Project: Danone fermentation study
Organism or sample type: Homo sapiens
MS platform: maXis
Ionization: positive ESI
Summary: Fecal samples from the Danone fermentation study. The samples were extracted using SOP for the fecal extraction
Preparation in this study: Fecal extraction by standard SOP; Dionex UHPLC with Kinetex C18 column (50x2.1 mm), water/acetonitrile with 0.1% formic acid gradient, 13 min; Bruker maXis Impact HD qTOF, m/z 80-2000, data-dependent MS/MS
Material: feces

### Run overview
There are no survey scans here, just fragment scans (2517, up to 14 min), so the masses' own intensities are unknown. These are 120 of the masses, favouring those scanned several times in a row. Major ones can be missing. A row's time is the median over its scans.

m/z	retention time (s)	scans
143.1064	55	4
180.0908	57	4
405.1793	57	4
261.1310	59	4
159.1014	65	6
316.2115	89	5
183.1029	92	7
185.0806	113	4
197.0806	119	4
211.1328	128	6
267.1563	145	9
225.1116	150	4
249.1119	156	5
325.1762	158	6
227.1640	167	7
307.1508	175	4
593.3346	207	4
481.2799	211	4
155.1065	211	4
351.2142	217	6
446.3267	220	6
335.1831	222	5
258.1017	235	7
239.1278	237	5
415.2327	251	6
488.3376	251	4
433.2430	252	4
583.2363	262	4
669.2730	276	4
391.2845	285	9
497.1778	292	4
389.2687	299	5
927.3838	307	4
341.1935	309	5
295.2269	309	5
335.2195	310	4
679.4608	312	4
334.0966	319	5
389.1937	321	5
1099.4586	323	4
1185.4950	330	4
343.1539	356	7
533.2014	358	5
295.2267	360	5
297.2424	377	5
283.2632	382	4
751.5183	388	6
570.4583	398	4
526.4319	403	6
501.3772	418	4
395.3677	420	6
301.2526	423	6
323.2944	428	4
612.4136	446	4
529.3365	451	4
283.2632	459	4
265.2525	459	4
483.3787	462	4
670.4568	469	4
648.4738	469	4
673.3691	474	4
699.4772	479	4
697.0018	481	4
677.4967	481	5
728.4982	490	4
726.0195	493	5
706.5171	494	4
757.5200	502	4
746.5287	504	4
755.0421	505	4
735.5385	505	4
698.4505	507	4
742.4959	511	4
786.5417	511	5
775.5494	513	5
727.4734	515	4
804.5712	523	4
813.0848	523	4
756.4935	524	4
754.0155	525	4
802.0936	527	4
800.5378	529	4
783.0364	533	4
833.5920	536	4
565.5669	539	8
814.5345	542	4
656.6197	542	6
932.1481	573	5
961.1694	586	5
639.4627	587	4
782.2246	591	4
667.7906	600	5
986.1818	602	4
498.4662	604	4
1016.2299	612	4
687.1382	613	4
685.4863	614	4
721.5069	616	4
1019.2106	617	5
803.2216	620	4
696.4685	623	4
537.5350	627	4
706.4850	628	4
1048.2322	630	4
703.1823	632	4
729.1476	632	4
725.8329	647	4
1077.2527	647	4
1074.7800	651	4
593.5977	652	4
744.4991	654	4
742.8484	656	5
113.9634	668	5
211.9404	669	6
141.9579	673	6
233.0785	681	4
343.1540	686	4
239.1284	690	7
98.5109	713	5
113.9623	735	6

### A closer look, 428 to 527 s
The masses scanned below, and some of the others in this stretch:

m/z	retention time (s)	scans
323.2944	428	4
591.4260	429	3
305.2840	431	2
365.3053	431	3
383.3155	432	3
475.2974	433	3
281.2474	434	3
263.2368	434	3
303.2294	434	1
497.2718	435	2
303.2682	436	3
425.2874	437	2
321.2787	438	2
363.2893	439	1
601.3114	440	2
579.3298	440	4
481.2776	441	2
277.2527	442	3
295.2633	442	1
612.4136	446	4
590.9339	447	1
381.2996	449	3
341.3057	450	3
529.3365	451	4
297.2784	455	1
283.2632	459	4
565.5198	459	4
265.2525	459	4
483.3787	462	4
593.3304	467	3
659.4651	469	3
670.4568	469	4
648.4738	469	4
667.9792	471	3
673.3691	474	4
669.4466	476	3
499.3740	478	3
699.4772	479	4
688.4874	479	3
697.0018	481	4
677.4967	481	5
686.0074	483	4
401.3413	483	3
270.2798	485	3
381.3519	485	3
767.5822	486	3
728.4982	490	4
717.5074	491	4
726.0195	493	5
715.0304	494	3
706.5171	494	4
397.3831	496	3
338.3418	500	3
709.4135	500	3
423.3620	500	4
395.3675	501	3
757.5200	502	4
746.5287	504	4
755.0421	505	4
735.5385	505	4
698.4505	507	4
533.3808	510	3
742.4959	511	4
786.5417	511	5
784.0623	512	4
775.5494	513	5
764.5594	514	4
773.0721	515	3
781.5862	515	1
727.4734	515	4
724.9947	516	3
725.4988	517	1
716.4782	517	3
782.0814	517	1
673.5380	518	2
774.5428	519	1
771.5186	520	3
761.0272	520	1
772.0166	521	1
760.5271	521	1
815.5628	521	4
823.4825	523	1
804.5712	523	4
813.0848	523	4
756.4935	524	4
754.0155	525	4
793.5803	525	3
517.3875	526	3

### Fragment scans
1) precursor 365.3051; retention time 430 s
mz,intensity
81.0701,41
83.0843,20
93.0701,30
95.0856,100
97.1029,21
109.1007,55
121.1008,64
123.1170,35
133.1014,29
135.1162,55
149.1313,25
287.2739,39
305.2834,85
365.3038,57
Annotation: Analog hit: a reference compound | CC(=O)OCCC(C)CCC1C(C)(O)CCC2C(C)(C)CCCC21C | [M+H-H2O]+ | delta +30.0106 | +CH2O. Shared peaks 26, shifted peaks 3. Ion formula C23H41O3+. The link is tentative.
Peaks:
81.0701 C6H9+
93.0701 C7H9+
95.0856 C7H11+
109.1007 C8H13+
121.1008 C9H13+
123.1170 C9H15+
135.1162 C10H15+
149.1313 C11H17+
305.2834 C21H37O+ (loss of C2H4O2)
365.3038 C23H41O3+ (precursor)

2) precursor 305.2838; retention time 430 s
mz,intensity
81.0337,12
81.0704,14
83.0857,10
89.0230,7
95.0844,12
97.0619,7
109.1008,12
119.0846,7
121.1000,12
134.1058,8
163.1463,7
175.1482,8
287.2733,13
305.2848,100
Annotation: Ion formula C21H37O+; adduct and structure open.

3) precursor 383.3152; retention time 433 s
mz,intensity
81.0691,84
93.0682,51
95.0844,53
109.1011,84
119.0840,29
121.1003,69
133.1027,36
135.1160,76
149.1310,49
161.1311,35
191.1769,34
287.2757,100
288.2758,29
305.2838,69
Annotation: C23H43O4+; most likely C23H42O4 as [M+H]+. No structure assigned. This scan alone may not settle the call. Estimated probability 0.87.
Peaks:
81.0691 C6H9+
95.0844 C7H11+
109.1011 C8H13+
121.1003 C9H13+
135.1160 C10H15+
305.2838 C21H37O+ (loss of C2H6O3)
Structure candidates for C23H42O4 [M+H]+, most likely first:
0.33 2,4-dihydroxyhenicosa-12,15-dienyl acetate, CCCCCC=CCC=CCCCCCCCC(O)CC(O)COC(C)=O
0.67 not listed

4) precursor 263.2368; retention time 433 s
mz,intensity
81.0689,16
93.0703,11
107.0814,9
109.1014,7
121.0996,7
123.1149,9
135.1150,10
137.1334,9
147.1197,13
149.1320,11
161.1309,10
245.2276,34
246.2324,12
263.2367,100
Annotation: Ion formula C18H31O+; adduct and structure open. This scan alone may not settle the call.

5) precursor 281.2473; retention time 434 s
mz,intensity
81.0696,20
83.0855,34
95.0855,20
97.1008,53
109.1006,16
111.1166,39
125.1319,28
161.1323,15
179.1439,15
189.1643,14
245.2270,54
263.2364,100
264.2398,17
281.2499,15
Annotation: C18H33O2+; most likely C18H32O2 as [M+H]+. No structure assigned. Estimated probability 0.84.
Peaks:
81.0696 C6H9+
83.0855 C6H11+
95.0855 C7H11+
97.1008 C7H13+
109.1006 C8H13+
111.1166 C8H15+
125.1319 C9H17+
245.2270 C18H29+ (loss of 2 H2O)
263.2364 C18H31O+ (loss of H2O)
281.2499 C18H33O2+ (precursor)

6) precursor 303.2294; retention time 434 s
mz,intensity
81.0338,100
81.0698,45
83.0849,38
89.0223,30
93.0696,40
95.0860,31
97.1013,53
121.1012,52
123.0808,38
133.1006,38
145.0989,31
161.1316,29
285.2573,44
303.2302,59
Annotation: Elutes with scan 5, and the two masses fit one molecule, C18H32O2, as [M+H]+ there and [M+Na]+ here. That would make the ion C18H32NaO2+.
Peaks:
81.0338 C5H5O+
81.0698 C6H9+
83.0849 C6H11+
93.0696 C7H9+
95.0860 C7H11+
97.1013 C7H13+
121.1012 C9H13+
123.0808 C8H11O+
133.1006 C10H13+
161.1316 C12H17+
303.2302 C18H32NaO2+ (precursor)

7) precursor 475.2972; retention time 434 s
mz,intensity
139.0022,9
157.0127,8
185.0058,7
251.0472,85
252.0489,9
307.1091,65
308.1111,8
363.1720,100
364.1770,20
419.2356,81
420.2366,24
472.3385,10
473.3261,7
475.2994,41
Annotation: C28H44O4P+; most likely C28H43O4P as [M+H]+. No structure assigned. Estimated probability 0.86. Class: Organic phosphoric acids and derivatives.
Peaks:
251.0472 C12H12O4P+
307.1091 C16H20O4P+
363.1720 C20H28O4P+
475.2994 C28H44O4P+ (precursor)

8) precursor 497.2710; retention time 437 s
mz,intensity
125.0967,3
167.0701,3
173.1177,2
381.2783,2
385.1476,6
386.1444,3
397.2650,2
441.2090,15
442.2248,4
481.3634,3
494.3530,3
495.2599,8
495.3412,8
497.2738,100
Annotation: Losses from the precursor: C4H8 to 441.2090. By mass alone: 167.0701 C9H11O3+.

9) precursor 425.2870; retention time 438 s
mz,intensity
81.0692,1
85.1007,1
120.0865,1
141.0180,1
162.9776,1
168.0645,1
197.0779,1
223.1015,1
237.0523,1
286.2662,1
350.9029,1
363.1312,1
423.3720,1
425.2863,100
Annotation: Tentative composition C22H42NaO6+. This scan alone may not settle the call.

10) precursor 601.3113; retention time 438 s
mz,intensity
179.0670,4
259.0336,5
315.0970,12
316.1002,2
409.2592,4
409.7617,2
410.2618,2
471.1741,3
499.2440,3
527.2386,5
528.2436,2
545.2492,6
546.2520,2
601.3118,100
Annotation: C28H51NaO10P+; most likely C28H51O10P as [M+Na]+. No structure assigned. Estimated probability 0.82.
Peaks:
179.0670 C8H12NaO3+
259.0336 C8H13NaO6P+
315.0970 C12H21NaO6P+
471.1741 C20H33NaO9P+
499.2440 C25H40O8P+
527.2386 C24H41NaO9P+ (loss of C4H10O)
545.2492 C24H43NaO10P+ (loss of C4H8)
601.3118 C28H51NaO10P+ (precursor)

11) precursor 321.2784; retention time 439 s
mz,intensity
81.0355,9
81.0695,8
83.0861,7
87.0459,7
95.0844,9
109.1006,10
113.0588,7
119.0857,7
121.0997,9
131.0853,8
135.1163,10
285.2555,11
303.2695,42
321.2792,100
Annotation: Ion formula C21H37O2+; adduct and structure open.

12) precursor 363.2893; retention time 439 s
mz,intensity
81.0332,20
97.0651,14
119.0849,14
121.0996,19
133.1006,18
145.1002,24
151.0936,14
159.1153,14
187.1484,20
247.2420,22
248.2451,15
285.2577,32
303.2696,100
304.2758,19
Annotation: Ion formula C23H39O3+; adduct and structure open. Estimated probability 0.97.
Peaks:
81.0332 C5H5O+
97.0651 C6H9O+
119.0849 C9H11+
133.1006 C10H13+
145.1002 C11H13+
187.1484 C14H19+
247.2420 C18H31+
285.2577 C21H33+ (loss of C2H6O3)

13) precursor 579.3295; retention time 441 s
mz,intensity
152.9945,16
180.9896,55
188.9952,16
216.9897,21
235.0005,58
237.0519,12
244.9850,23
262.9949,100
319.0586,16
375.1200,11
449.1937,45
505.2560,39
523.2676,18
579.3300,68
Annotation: Appears at about the same time as scan 10, and together they fit one molecule, C28H51O10P, as [M+Na]+ there and [M+H]+ here. So this ion is probably C28H52O10P+.
Peaks:
152.9945 C3H6O5P+
180.9896 C4H6O6P+
188.9952 C6H6O5P+
216.9897 C7H6O6P+
235.0005 C7H8O7P+
237.0519 C8H14O6P+
244.9850 C8H6O7P+
262.9949 C8H8O8P+
449.1937 C20H34O9P+
505.2560 C24H42O9P+ (loss of C4H10O)
579.3300 C28H52O10P+ (precursor)

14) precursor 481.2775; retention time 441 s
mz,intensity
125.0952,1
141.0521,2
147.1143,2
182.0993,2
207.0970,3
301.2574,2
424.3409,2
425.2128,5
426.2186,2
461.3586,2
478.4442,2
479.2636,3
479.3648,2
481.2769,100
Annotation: Ion formula C24H42NaO8+; adduct and structure open. Another ion of the same compound would help confirm this.

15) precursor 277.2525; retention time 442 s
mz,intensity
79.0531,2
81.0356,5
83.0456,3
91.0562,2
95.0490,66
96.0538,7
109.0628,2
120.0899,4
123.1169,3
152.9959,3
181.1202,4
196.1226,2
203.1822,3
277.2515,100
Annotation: Tentative composition C19H33O+. This scan alone may not settle the call. Estimated probability 0.82.
Peaks:
95.0490 C6H7O+
123.1169 C9H15+
277.2515 C19H33O+ (precursor)

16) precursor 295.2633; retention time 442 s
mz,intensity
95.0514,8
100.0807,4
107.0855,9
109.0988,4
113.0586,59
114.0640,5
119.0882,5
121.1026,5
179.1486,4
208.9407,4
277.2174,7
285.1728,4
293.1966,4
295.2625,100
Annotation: Ion formula C19H35O2+; adduct and structure open. This scan alone may not settle the call. Estimated probability 0.98.
Peaks:
107.0855 C8H11+
113.0586 C6H9O2+
295.2625 C19H35O2+ (precursor)

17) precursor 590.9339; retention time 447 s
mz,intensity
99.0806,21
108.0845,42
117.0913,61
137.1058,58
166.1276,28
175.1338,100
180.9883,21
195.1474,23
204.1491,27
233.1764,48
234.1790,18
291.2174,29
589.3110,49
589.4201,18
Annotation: By mass alone: 117.0913 C6H13O2+, 99.0806 C6H11O+.

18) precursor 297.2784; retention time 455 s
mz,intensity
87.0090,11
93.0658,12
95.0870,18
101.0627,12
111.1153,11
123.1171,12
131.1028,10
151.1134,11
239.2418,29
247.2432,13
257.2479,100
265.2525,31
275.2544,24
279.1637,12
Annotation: C19H37O2+; most likely C19H36O2 as [M+H]+. No structure assigned.

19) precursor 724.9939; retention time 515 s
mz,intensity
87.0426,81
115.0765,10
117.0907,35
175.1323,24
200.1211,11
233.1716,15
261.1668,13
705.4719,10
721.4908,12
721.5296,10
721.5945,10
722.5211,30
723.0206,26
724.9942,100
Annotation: By mass alone: 117.0907 C6H13O2+.

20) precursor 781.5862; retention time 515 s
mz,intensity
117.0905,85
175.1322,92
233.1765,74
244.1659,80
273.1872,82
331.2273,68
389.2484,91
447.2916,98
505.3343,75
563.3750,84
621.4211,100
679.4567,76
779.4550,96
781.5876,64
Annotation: Tentative composition C44H82N2O7P+. Another ion of the same compound would help confirm this.

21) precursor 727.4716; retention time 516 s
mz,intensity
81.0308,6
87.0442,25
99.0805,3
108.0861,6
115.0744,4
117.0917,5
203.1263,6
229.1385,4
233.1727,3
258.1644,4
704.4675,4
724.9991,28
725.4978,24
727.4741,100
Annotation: By mass alone: 99.0805 C6H11O+, 87.0442 C4H7O2+.

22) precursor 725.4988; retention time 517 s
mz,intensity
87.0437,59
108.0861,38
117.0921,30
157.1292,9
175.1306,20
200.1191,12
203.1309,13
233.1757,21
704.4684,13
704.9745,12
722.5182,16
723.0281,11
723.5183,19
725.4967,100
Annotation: By mass alone: 87.0437 C4H7O2+.

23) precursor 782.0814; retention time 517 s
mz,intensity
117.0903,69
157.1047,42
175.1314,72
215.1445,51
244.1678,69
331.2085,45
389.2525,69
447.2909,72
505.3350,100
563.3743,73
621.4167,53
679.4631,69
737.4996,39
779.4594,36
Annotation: Unknown.

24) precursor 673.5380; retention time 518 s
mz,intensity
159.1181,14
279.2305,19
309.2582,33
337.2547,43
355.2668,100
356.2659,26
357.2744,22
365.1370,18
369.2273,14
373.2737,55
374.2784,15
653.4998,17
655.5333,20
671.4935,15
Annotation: Ion formula C42H73O6+; adduct and structure open. This scan alone may not settle the call.

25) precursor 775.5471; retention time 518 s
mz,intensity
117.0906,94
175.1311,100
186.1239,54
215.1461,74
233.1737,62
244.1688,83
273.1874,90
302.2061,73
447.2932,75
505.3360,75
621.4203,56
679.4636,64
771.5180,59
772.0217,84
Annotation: By mass alone: 117.0906 C6H13O2+.

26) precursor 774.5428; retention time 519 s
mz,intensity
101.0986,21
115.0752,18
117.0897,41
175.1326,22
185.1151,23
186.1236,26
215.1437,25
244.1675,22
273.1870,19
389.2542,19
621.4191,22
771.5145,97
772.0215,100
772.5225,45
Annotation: By mass alone: 115.0752 C6H11O2+.

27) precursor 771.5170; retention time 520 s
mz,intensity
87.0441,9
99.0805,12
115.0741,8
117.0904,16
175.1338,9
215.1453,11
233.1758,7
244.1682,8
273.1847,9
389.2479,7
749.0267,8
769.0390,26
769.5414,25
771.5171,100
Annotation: Tentative composition C42H76O10P+. This spectrum alone may not be enough to confirm it.

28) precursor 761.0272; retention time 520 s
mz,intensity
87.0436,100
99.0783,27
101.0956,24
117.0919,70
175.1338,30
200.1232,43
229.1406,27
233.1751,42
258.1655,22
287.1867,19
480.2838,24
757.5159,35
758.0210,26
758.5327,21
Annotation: By mass alone: 101.0956 C6H13O+, 87.0436 C4H7O2+.

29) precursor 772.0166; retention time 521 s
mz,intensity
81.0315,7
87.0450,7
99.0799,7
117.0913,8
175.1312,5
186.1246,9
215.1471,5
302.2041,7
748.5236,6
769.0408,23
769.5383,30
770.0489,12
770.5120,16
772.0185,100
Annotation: By mass alone: 117.0913 C6H13O2+, 99.0799 C6H11O+.

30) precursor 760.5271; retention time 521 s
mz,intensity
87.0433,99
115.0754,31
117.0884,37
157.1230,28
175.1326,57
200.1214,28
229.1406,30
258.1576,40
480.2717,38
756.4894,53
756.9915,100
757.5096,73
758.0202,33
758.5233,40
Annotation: By mass alone: 115.0754 C6H11O2+.

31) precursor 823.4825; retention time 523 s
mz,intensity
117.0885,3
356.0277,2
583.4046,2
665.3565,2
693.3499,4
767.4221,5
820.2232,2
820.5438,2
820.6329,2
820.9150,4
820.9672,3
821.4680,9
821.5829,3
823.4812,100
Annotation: Tentative composition C42H72NaO14+. This scan alone may not settle the call.

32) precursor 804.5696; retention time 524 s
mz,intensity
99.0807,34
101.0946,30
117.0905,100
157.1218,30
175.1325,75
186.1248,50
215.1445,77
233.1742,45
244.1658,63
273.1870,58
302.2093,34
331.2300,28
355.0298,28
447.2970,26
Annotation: By mass alone: 157.1218 C9H17O2+, 117.0905 C6H13O2+, 99.0807 C6H11O+.

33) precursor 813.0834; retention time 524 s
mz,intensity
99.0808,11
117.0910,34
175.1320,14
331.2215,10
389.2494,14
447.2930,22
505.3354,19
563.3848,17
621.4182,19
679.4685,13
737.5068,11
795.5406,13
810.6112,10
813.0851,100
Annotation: By mass alone: 117.0910 C6H13O2+, 99.0808 C6H11O+.

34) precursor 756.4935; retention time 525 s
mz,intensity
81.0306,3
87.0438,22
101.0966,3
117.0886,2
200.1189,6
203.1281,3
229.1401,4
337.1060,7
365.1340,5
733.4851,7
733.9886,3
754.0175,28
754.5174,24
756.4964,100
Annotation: By mass alone: 87.0438 C4H7O2+.

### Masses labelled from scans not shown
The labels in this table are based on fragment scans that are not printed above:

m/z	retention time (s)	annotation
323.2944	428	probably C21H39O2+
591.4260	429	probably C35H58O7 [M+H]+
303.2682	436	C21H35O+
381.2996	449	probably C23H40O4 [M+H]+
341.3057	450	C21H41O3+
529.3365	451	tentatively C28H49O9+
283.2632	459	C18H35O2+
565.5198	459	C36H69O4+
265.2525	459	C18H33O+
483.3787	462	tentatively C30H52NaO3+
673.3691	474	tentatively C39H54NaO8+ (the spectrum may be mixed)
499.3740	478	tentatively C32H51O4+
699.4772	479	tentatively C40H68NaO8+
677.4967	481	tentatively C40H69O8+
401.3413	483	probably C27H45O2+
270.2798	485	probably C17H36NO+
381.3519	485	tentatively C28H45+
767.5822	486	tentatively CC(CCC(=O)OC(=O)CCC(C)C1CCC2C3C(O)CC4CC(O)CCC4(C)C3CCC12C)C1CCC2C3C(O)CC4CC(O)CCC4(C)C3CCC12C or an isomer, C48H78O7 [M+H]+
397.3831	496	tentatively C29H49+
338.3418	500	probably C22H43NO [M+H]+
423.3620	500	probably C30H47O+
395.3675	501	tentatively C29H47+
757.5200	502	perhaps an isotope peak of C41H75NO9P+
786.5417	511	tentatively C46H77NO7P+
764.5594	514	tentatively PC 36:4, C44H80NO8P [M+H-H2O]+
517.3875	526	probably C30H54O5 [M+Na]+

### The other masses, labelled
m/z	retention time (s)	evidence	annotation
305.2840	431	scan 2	probably C21H37O+
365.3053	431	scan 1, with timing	probably [M+H-H2O]+ of the molecule that gives 383.3155 (C23H42O4)
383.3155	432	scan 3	probably C23H42O4 [M+H]+
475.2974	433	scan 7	probably C28H43O4P [M+H]+
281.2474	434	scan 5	probably C18H32O2 [M+H]+
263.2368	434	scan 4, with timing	probably [M+H-H2O]+ of the molecule that gives 281.2474 (C18H32O2)
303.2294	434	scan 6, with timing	probably [M+Na]+ of the molecule that gives 281.2474 (C18H32O2)
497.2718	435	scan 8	unassigned
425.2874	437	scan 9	tentatively C22H42NaO6+
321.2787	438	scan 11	probably C21H37O2+
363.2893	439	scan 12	C23H39O3+
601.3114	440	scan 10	probably C28H51O10P [M+Na]+
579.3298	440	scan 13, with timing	probably [M+H]+ of the molecule that gives 601.3114 (C28H51O10P)
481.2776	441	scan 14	probably C24H42NaO8+
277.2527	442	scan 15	tentatively C19H33O+
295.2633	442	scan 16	probably C19H35O2+
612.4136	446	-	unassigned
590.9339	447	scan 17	unassigned
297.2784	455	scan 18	probably C19H36O2 [M+H]+
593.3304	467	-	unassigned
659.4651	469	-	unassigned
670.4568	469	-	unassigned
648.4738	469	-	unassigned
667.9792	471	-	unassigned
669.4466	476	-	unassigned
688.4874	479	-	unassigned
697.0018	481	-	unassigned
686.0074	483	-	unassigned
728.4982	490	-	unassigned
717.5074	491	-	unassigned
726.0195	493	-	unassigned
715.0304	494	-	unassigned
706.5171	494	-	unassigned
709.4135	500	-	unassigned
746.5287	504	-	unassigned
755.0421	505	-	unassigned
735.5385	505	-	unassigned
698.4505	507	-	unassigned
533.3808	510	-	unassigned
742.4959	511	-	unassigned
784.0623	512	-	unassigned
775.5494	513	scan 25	unassigned
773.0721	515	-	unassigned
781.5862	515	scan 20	tentatively C44H82N2O7P+
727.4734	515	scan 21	unassigned
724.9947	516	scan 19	unassigned
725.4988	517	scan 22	unassigned
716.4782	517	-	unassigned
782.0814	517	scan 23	unassigned
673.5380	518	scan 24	probably C42H73O6+
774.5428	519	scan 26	unassigned
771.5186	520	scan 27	tentatively C42H76O10P+
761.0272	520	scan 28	unassigned
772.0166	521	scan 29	unassigned
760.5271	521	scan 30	unassigned
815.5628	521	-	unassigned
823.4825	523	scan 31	tentatively C42H72NaO14+
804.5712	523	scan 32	unassigned
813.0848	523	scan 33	unassigned
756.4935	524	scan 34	unassigned
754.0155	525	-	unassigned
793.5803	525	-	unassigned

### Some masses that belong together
- At 432 s, 2 masses probably come from one molecule, C23H42O4: 383.3155 [M+H]+ and 365.3053 [M+H-H2O]+.
- At 434 s, 3 masses probably come from one molecule, C18H32O2: 281.2474 [M+H]+, 303.2294 [M+Na]+ and 263.2368 [M+H-H2O]+.
- At 440 s, 2 masses probably come from one molecule, C28H51O10P: 601.3114 [M+Na]+ and 579.3298 [M+H]+.